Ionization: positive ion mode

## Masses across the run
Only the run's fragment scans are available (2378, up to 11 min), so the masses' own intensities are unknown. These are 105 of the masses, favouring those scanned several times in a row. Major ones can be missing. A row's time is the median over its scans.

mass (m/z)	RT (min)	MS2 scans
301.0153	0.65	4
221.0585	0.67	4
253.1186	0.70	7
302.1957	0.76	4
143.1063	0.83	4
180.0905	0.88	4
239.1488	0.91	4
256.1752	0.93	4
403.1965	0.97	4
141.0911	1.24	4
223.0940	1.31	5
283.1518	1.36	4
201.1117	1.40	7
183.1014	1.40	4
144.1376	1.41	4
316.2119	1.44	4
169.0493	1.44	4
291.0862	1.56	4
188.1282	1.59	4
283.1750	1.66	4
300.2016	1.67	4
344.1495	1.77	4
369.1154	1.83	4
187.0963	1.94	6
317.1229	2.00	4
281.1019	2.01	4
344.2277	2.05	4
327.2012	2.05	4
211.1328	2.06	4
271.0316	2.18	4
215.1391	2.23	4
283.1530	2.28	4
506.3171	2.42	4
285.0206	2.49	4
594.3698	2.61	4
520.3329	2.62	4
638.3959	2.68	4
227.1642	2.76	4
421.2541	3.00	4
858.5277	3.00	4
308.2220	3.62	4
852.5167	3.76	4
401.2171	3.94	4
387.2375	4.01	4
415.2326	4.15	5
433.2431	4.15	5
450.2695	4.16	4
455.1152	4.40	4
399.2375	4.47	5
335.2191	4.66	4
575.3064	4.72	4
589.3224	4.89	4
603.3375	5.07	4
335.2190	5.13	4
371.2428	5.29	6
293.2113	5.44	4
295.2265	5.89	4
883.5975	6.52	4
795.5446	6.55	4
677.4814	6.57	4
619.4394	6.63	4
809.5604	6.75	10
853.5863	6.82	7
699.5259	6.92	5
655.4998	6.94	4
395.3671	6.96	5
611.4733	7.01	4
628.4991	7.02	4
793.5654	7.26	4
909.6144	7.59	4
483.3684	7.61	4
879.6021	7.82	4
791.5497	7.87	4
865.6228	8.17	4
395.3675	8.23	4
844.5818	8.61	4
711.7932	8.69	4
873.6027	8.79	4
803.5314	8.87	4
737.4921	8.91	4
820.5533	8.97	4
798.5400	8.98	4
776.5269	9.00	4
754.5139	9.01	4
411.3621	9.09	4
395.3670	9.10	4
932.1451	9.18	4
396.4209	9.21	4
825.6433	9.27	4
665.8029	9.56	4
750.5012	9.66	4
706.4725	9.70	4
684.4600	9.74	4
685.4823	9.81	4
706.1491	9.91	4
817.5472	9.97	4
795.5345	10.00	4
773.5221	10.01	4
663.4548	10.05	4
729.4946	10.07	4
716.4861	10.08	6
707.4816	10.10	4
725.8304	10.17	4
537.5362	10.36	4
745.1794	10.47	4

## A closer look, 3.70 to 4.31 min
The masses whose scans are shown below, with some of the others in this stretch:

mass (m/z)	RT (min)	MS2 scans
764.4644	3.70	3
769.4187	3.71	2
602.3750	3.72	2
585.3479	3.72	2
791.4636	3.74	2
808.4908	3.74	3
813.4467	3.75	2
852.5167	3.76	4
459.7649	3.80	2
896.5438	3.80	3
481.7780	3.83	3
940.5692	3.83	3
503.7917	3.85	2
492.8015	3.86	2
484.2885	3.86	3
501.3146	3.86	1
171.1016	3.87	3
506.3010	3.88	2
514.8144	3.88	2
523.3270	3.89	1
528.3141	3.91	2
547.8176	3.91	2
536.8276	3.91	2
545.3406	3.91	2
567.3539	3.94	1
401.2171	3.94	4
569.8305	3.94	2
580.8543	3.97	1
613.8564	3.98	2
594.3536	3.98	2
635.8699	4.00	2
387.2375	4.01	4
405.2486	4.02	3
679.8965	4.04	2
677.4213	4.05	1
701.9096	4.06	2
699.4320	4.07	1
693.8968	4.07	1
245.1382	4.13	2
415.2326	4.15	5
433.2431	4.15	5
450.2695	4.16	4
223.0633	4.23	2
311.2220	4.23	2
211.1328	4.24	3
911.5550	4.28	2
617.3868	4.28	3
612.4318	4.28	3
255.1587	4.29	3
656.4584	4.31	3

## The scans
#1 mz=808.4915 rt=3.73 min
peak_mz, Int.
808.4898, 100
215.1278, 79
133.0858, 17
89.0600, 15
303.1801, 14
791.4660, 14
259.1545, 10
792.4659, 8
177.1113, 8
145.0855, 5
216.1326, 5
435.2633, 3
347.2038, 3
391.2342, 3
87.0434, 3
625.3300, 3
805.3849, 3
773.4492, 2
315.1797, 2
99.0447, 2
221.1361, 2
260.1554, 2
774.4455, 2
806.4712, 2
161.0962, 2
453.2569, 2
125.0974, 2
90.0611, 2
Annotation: Tentative composition C36H74NO18+. Confidence 0.60.
Peaks: 808.4898: C36H74NO18+ precursor | 303.1801: C15H27O6+ | 259.1545: C13H23O5+ | 215.1278: C11H19O4+ | 145.0855: C7H13O3+ | 89.0600: C4H9O2+

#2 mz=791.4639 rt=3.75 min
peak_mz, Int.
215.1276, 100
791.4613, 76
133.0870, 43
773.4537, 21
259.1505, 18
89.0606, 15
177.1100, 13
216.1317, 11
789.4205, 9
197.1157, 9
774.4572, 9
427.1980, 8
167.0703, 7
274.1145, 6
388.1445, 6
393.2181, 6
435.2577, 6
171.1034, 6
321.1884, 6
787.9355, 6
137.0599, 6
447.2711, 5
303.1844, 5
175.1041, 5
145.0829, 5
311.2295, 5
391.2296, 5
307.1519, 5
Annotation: Mass differences fit H2O to 773.4537. Fragments with one fitting formula: 167.0703 C9H11O3+, 137.0599 C8H9O2+.

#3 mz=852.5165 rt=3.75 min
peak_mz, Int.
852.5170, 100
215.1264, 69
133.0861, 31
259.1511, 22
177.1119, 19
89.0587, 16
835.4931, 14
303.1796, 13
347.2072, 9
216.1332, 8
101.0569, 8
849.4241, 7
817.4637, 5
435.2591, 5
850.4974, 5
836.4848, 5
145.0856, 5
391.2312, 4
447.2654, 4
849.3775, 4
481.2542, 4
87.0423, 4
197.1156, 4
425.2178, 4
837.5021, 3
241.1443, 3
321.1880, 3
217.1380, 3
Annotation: Tentative composition C38H78NO19+. Confidence 0.61.
Possible structures for C38H74O19 [M+NH4]+ (probability): O=C(O)CCCCCCCC(=O)OCCOCCOCCOCCOCCOCCOCCOCCOCCOCCOCCOCCOCCOCC(O)CO (in silico) (0.16) | none of these (0.84)
Peaks: 852.5170: C38H78NO19+ precursor | 836.4848: C37H74NO19+ (CH4 lost) | 435.2591: C21H39O9+ | 425.2178: C22H33O8+ | 391.2312: C19H35O8+ | 347.2072: C20H29NO4+• | 303.1796: C15H27O6+ | 215.1264: C11H19O4+ | 145.0856: C7H13O3+ | 89.0587: C4H9O2+

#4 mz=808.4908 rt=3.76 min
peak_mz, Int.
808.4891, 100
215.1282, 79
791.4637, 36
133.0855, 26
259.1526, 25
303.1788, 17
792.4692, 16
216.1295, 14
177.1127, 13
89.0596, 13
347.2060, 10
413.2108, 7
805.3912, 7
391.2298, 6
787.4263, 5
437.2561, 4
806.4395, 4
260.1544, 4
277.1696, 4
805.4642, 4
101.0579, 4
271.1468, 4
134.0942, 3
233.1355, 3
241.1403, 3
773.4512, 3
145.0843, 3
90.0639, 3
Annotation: Tentative composition C36H74NO18+. Confidence 0.60.
Peaks: 808.4891: C36H74NO18+ precursor | 791.4637: C36H71O18+ (NH3 lost) | 773.4512: C36H69O17+ (H2O + NH3 lost) | 413.2108: C28H29O3+ | 347.2060: C17H31O7+ | 303.1788: C15H27O6+ | 271.1468: C21H19+ | 259.1526: C13H23O5+ | 215.1282: C11H19O4+ | 89.0596: C4H9O2+

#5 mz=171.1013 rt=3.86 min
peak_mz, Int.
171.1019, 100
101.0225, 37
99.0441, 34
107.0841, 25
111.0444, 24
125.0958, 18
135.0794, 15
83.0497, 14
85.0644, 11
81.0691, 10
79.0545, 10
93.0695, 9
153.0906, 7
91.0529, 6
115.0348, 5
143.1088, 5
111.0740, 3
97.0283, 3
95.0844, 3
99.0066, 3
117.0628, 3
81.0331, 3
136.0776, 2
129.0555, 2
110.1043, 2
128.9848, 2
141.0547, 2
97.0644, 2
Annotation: Ion C9H15O3+, likely [M+H]+ of C9H14O3; structure open. Confidence 0.94.
Peaks: 171.1019: C9H15O3+ precursor | 153.0906: C9H13O2+ (H2O lost) | 141.0547: C7H9O3+ (C2H6 lost) | 135.0794: C9H11O+ (2 H2O lost) | 125.0958: C8H13O+ (CH2O2 lost) | 111.0444: C6H7O2+ (C3H8O lost) | 101.0225: C4H5O3+ (C5H10 lost) | 99.0441: C5H7O2+ (C4H8O lost) | 99.0066: C4H3O3+ (C5H12 lost) | 97.0644: C6H9O+ (C3H6O2 lost) | 97.0283: C5H5O2+ (C4H10O lost) | 95.0844: C7H11+ (C2H4O3 lost) | 93.0695: C7H9+ (C2H6O3 lost) | 85.0644: C5H9O+ (C4H6O2 lost) | 83.0497: C5H7O+ (C4H8O2 lost) | 81.0691: C6H9+ (C3H6O3 lost) | 81.0331: C5H5O+ (C4H10O2 lost) | 79.0545: C6H7+ (C3H8O3 lost)

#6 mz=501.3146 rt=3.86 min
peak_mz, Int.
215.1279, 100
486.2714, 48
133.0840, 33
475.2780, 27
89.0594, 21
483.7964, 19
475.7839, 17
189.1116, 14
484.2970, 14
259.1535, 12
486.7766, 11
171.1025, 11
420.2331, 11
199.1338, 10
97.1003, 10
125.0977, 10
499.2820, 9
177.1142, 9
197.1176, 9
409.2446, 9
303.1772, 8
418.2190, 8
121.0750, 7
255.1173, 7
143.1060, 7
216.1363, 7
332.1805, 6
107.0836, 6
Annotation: Fragments with one fitting formula: 143.1060 C8H15O2+, 89.0594 C4H9O2+.

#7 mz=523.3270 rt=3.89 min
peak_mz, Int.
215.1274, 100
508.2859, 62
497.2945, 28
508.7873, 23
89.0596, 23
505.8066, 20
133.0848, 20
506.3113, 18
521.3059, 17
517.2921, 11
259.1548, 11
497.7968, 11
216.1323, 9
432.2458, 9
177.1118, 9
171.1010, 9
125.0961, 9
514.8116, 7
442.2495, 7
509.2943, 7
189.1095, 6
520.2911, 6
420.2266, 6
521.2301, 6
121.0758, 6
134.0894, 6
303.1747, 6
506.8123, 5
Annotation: Fragments with one fitting formula: 171.1010 C9H15O3+, 125.0961 C8H13O+, 121.0758 C7H9N2+, 89.0596 C4H9O2+.

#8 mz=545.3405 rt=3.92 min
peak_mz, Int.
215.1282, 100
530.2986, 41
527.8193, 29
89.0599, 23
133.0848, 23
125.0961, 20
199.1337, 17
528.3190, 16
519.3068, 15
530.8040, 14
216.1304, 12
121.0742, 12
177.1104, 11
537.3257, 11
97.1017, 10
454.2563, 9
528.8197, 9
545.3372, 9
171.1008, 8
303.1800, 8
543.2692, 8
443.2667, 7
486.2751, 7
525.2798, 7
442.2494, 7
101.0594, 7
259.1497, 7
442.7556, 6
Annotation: Fragments with one fitting formula: 125.0961 C8H13O+, 101.0594 C5H9O2+, 89.0599 C4H9O2+.

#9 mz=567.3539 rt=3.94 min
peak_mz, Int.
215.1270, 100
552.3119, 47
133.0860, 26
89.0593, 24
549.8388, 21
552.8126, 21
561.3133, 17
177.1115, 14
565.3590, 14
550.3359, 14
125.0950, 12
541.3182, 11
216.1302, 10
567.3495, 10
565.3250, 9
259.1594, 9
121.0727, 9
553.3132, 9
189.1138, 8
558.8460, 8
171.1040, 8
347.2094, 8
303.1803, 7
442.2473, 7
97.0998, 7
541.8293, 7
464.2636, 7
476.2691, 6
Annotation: Fragments with one fitting formula: 89.0593 C4H9O2+.

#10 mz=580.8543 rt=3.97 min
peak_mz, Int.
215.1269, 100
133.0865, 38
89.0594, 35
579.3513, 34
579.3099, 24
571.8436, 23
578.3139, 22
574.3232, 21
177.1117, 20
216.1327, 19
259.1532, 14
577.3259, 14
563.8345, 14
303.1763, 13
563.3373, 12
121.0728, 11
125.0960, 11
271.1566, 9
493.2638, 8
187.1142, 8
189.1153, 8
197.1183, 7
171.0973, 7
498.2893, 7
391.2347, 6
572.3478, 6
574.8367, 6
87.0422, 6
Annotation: Fragments with one fitting formula: 125.0960 C8H13O+, 89.0594 C4H9O2+.

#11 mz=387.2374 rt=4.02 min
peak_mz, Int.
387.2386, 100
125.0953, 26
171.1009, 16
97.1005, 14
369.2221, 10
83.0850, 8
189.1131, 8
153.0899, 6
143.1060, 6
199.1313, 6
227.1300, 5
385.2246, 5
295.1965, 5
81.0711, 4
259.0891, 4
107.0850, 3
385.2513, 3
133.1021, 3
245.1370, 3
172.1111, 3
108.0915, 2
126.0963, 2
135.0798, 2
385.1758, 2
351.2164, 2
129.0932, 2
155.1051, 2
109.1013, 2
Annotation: The ion is C20H35O7+. Confidence 0.92.
Peaks: 387.2386: C20H35O7+ precursor | 351.2164: C20H31O5+ (2 H2O lost) | 245.1370: C12H21O5+ | 171.1009: C9H15O3+ | 153.0899: C9H13O2+ | 143.1060: C8H15O2+ | 135.0798: C9H11O+ | 125.0953: C8H13O+ | 109.1013: C8H13+ | 107.0850: C8H11+ | 97.1005: C7H13+ | 83.0850: C6H11+

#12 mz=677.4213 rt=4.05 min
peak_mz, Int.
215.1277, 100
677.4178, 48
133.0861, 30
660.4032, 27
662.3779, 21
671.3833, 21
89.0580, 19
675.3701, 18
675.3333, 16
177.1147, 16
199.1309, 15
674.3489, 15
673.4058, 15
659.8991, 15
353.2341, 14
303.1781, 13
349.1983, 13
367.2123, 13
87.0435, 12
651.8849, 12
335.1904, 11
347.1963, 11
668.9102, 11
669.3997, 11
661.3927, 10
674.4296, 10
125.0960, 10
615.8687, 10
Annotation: Fragments with one fitting formula: 125.0960 C8H13O+, 87.0435 C4H7O2+.

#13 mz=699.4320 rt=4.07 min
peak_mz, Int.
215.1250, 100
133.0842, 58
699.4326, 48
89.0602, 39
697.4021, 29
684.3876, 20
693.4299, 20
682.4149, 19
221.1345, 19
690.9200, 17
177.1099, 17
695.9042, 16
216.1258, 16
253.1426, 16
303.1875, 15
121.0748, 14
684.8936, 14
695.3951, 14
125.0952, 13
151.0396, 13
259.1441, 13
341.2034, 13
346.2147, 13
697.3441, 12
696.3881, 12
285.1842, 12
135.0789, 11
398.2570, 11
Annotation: Unknown.

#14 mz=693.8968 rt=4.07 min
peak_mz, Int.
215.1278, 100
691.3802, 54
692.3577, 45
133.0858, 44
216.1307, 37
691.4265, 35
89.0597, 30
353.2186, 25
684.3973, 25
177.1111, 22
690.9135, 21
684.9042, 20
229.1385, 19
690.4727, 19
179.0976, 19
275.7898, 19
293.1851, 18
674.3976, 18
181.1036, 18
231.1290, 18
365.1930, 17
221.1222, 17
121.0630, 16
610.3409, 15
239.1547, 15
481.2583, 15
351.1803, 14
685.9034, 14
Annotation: Fragments with one fitting formula: 89.0597 C4H9O2+.

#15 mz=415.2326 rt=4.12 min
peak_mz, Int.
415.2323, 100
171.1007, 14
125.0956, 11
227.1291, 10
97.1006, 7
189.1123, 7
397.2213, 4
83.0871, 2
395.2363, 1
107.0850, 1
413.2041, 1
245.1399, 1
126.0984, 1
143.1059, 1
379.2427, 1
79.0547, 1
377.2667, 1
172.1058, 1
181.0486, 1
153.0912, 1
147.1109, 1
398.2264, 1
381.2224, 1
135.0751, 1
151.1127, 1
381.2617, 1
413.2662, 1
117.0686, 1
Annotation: The ion is C21H35O8+. Possibly formed in the source. Confidence 0.96.
Peaks: 415.2323: C21H35O8+ precursor | 397.2213: C21H33O7+ (H2O lost) | 189.1123: C9H17O4+ | 181.0486: C9H9O4+ | 171.1007: C9H15O3+ | 153.0912: C9H13O2+ | 143.1059: C8H15O2+ | 125.0956: C8H13O+ | 107.0850: C8H11+ | 97.1006: C7H13+ | 79.0547: C6H7+

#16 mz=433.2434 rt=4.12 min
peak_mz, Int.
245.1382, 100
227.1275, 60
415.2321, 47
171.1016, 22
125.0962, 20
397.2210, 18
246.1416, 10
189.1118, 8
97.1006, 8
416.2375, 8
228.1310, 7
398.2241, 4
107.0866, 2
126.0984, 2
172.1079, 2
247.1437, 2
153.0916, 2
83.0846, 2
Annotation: Tentative composition C21H37O9+.
Peaks: 415.2321: C21H35O8+ (H2O lost) | 397.2210: C21H33O7+ (2 H2O lost) | 245.1382: C12H21O5+ | 227.1275: C12H19O4+ | 189.1118: C9H17O4+ | 171.1016: C9H15O3+ | 125.0962: C8H13O+ | 97.1006: C7H13+

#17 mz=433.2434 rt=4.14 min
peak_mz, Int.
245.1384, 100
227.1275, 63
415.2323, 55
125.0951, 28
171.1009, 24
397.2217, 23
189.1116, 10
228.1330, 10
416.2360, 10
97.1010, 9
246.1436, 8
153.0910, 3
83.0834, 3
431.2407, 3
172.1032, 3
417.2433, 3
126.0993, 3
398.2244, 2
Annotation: Tentative composition C21H37O9+.
Peaks: 415.2323: C21H35O8+ (H2O lost) | 397.2217: C21H33O7+ (2 H2O lost) | 245.1384: C12H21O5+ | 227.1275: C12H19O4+ | 189.1116: C9H17O4+ | 171.1009: C9H15O3+ | 125.0951: C8H13O+ | 97.1010: C7H13+

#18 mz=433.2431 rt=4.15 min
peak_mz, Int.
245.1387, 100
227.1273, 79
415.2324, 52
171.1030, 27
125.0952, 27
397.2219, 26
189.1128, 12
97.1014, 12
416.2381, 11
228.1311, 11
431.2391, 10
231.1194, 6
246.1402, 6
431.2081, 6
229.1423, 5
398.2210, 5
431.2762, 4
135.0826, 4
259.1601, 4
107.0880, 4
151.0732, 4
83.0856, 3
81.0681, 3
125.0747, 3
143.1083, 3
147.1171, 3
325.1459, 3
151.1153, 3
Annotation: Tentative composition C21H37O9+.
Peaks: 415.2324: C21H35O8+ (H2O lost) | 397.2219: C21H33O7+ (2 H2O lost) | 245.1387: C12H21O5+ | 229.1423: C12H21O4+ | 227.1273: C12H19O4+ | 189.1128: C9H17O4+ | 125.0952: C8H13O+ | 97.1014: C7H13+

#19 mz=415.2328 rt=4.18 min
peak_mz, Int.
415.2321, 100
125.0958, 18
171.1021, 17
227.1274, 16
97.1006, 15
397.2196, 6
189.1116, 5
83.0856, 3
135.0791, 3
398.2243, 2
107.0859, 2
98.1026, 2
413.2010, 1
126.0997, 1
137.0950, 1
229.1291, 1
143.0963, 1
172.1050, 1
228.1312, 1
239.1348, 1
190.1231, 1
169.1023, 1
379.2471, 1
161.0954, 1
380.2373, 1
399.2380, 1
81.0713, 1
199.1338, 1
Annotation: The ion is C21H35O8+. Possibly formed in the source. Confidence 0.96.
Peaks: 415.2321: C21H35O8+ precursor | 227.1274: C12H19O4+ | 189.1116: C9H17O4+ | 171.1021: C9H15O3+ | 161.0954: C11H13O+ | 137.0950: C9H13O+ | 125.0958: C8H13O+ | 107.0859: C8H11+ | 97.1006: C7H13+ | 83.0856: C6H11+

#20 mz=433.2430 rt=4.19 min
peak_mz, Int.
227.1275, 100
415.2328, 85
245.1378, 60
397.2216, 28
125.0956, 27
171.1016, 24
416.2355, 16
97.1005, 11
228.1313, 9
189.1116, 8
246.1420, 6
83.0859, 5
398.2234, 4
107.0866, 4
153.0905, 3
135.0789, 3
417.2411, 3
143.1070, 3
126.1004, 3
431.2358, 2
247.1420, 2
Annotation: Tentative composition C21H37O9+.
Peaks: 415.2328: C21H35O8+ (H2O lost) | 397.2216: C21H33O7+ (2 H2O lost) | 245.1378: C12H21O5+ | 227.1275: C12H19O4+ | 189.1116: C9H17O4+ | 171.1016: C9H15O3+ | 125.0956: C8H13O+ | 97.1005: C7H13+ | 83.0859: C6H11+

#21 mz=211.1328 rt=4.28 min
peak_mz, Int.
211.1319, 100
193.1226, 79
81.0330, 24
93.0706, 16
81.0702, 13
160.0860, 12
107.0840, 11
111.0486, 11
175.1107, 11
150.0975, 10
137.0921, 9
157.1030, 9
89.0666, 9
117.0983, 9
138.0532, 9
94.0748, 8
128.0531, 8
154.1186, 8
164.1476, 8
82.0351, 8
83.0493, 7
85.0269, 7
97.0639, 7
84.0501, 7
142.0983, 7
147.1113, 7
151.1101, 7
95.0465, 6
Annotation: The ion is C12H19O3+. Confidence 1.00.
Peaks: 211.1319: C12H19O3+ precursor | 193.1226: C12H17O2+ (H2O lost) | 175.1107: C12H15O+ (2 H2O lost) | 97.0639: C6H9O+ | 93.0706: C7H9+ | 83.0493: C5H7O+ | 81.0702: C6H9+ | 81.0330: C5H5O+

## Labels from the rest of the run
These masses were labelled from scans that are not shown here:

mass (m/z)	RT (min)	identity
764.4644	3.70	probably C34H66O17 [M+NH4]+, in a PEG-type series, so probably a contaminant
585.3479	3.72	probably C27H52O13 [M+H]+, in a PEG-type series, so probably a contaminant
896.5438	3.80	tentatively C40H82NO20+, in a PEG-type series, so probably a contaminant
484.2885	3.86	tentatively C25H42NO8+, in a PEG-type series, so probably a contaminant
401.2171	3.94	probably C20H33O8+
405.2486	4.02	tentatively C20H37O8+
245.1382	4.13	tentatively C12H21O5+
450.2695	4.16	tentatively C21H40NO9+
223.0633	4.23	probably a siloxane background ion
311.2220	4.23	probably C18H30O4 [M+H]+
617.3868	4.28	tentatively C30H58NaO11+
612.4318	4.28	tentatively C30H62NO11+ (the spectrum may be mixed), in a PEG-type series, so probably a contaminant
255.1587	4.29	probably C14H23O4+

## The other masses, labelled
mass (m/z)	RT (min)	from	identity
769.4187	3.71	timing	probably [M+Na]+ of the molecule that gives 764.4644 (C34H66O17), in a PEG-type series, so probably a contaminant
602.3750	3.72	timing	probably [M+NH4]+ of the molecule that gives 585.3479 (C27H52O13), in a PEG-type series, so probably a contaminant
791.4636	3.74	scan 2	unknown
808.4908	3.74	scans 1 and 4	tentatively C36H74NO18+, in a PEG-type series, so probably a contaminant
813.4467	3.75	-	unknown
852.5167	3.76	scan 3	tentatively C38H78NO19+, in a PEG-type series, so probably a contaminant
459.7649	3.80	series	likely an ethoxylated polymer, in a series 44.026 Da apart in neutral mass
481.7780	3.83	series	likely an ethoxylated polymer, in a series 44.026 Da apart in neutral mass
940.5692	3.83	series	likely an ethoxylated polymer, in a series 44.026 Da apart in neutral mass
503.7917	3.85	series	likely an ethoxylated polymer, in a series 44.026 Da apart in neutral mass
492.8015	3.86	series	likely an ethoxylated polymer, in a series 44.026 Da apart in neutral mass
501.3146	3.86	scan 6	unknown
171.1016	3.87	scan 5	probably C9H14O3 [M+H]+
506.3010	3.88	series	likely an ethoxylated polymer, in a series 44.026 Da apart in neutral mass
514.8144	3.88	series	likely an ethoxylated polymer, in a series 44.026 Da apart in neutral mass
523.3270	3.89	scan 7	unknown
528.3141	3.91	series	likely an ethoxylated polymer, in a series 44.026 Da apart in neutral mass
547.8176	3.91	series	likely an ethoxylated polymer, in a series 44.026 Da apart in neutral mass
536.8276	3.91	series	likely an ethoxylated polymer, in a series 44.026 Da apart in neutral mass
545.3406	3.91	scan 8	unknown
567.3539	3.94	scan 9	unknown
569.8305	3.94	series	likely an ethoxylated polymer, in a series 44.026 Da apart in neutral mass
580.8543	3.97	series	likely an ethoxylated polymer, in a series 44.026 Da apart in neutral mass
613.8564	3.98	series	likely an ethoxylated polymer, in a series 44.026 Da apart in neutral mass
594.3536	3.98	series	likely an ethoxylated polymer, in a series 44.026 Da apart in neutral mass
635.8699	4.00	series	likely an ethoxylated polymer, in a series 44.026 Da apart in neutral mass
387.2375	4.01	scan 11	C20H35O7+
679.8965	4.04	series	likely an ethoxylated polymer, in a series 44.026 Da apart in neutral mass
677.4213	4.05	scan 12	unknown
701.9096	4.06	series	likely an ethoxylated polymer, in a series 44.026 Da apart in neutral mass
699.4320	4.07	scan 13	unknown
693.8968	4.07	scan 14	unknown
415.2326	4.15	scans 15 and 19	C21H35O8+
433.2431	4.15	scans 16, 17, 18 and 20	tentatively C21H37O9+
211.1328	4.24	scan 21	C12H19O3+
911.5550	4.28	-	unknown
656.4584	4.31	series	likely an ethoxylated polymer, in a series 44.026 Da apart in neutral mass

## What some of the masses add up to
- At 3.70 min, 2 masses probably come from one molecule, C34H66O17, in a PEG-type series, so probably a contaminant: 764.4644 [M+NH4]+ and 769.4187 [M+Na]+.
- At 3.72 min, 2 masses probably come from one molecule, C27H52O13, in a PEG-type series, so probably a contaminant: 585.3479 [M+H]+ and 602.3750 [M+NH4]+.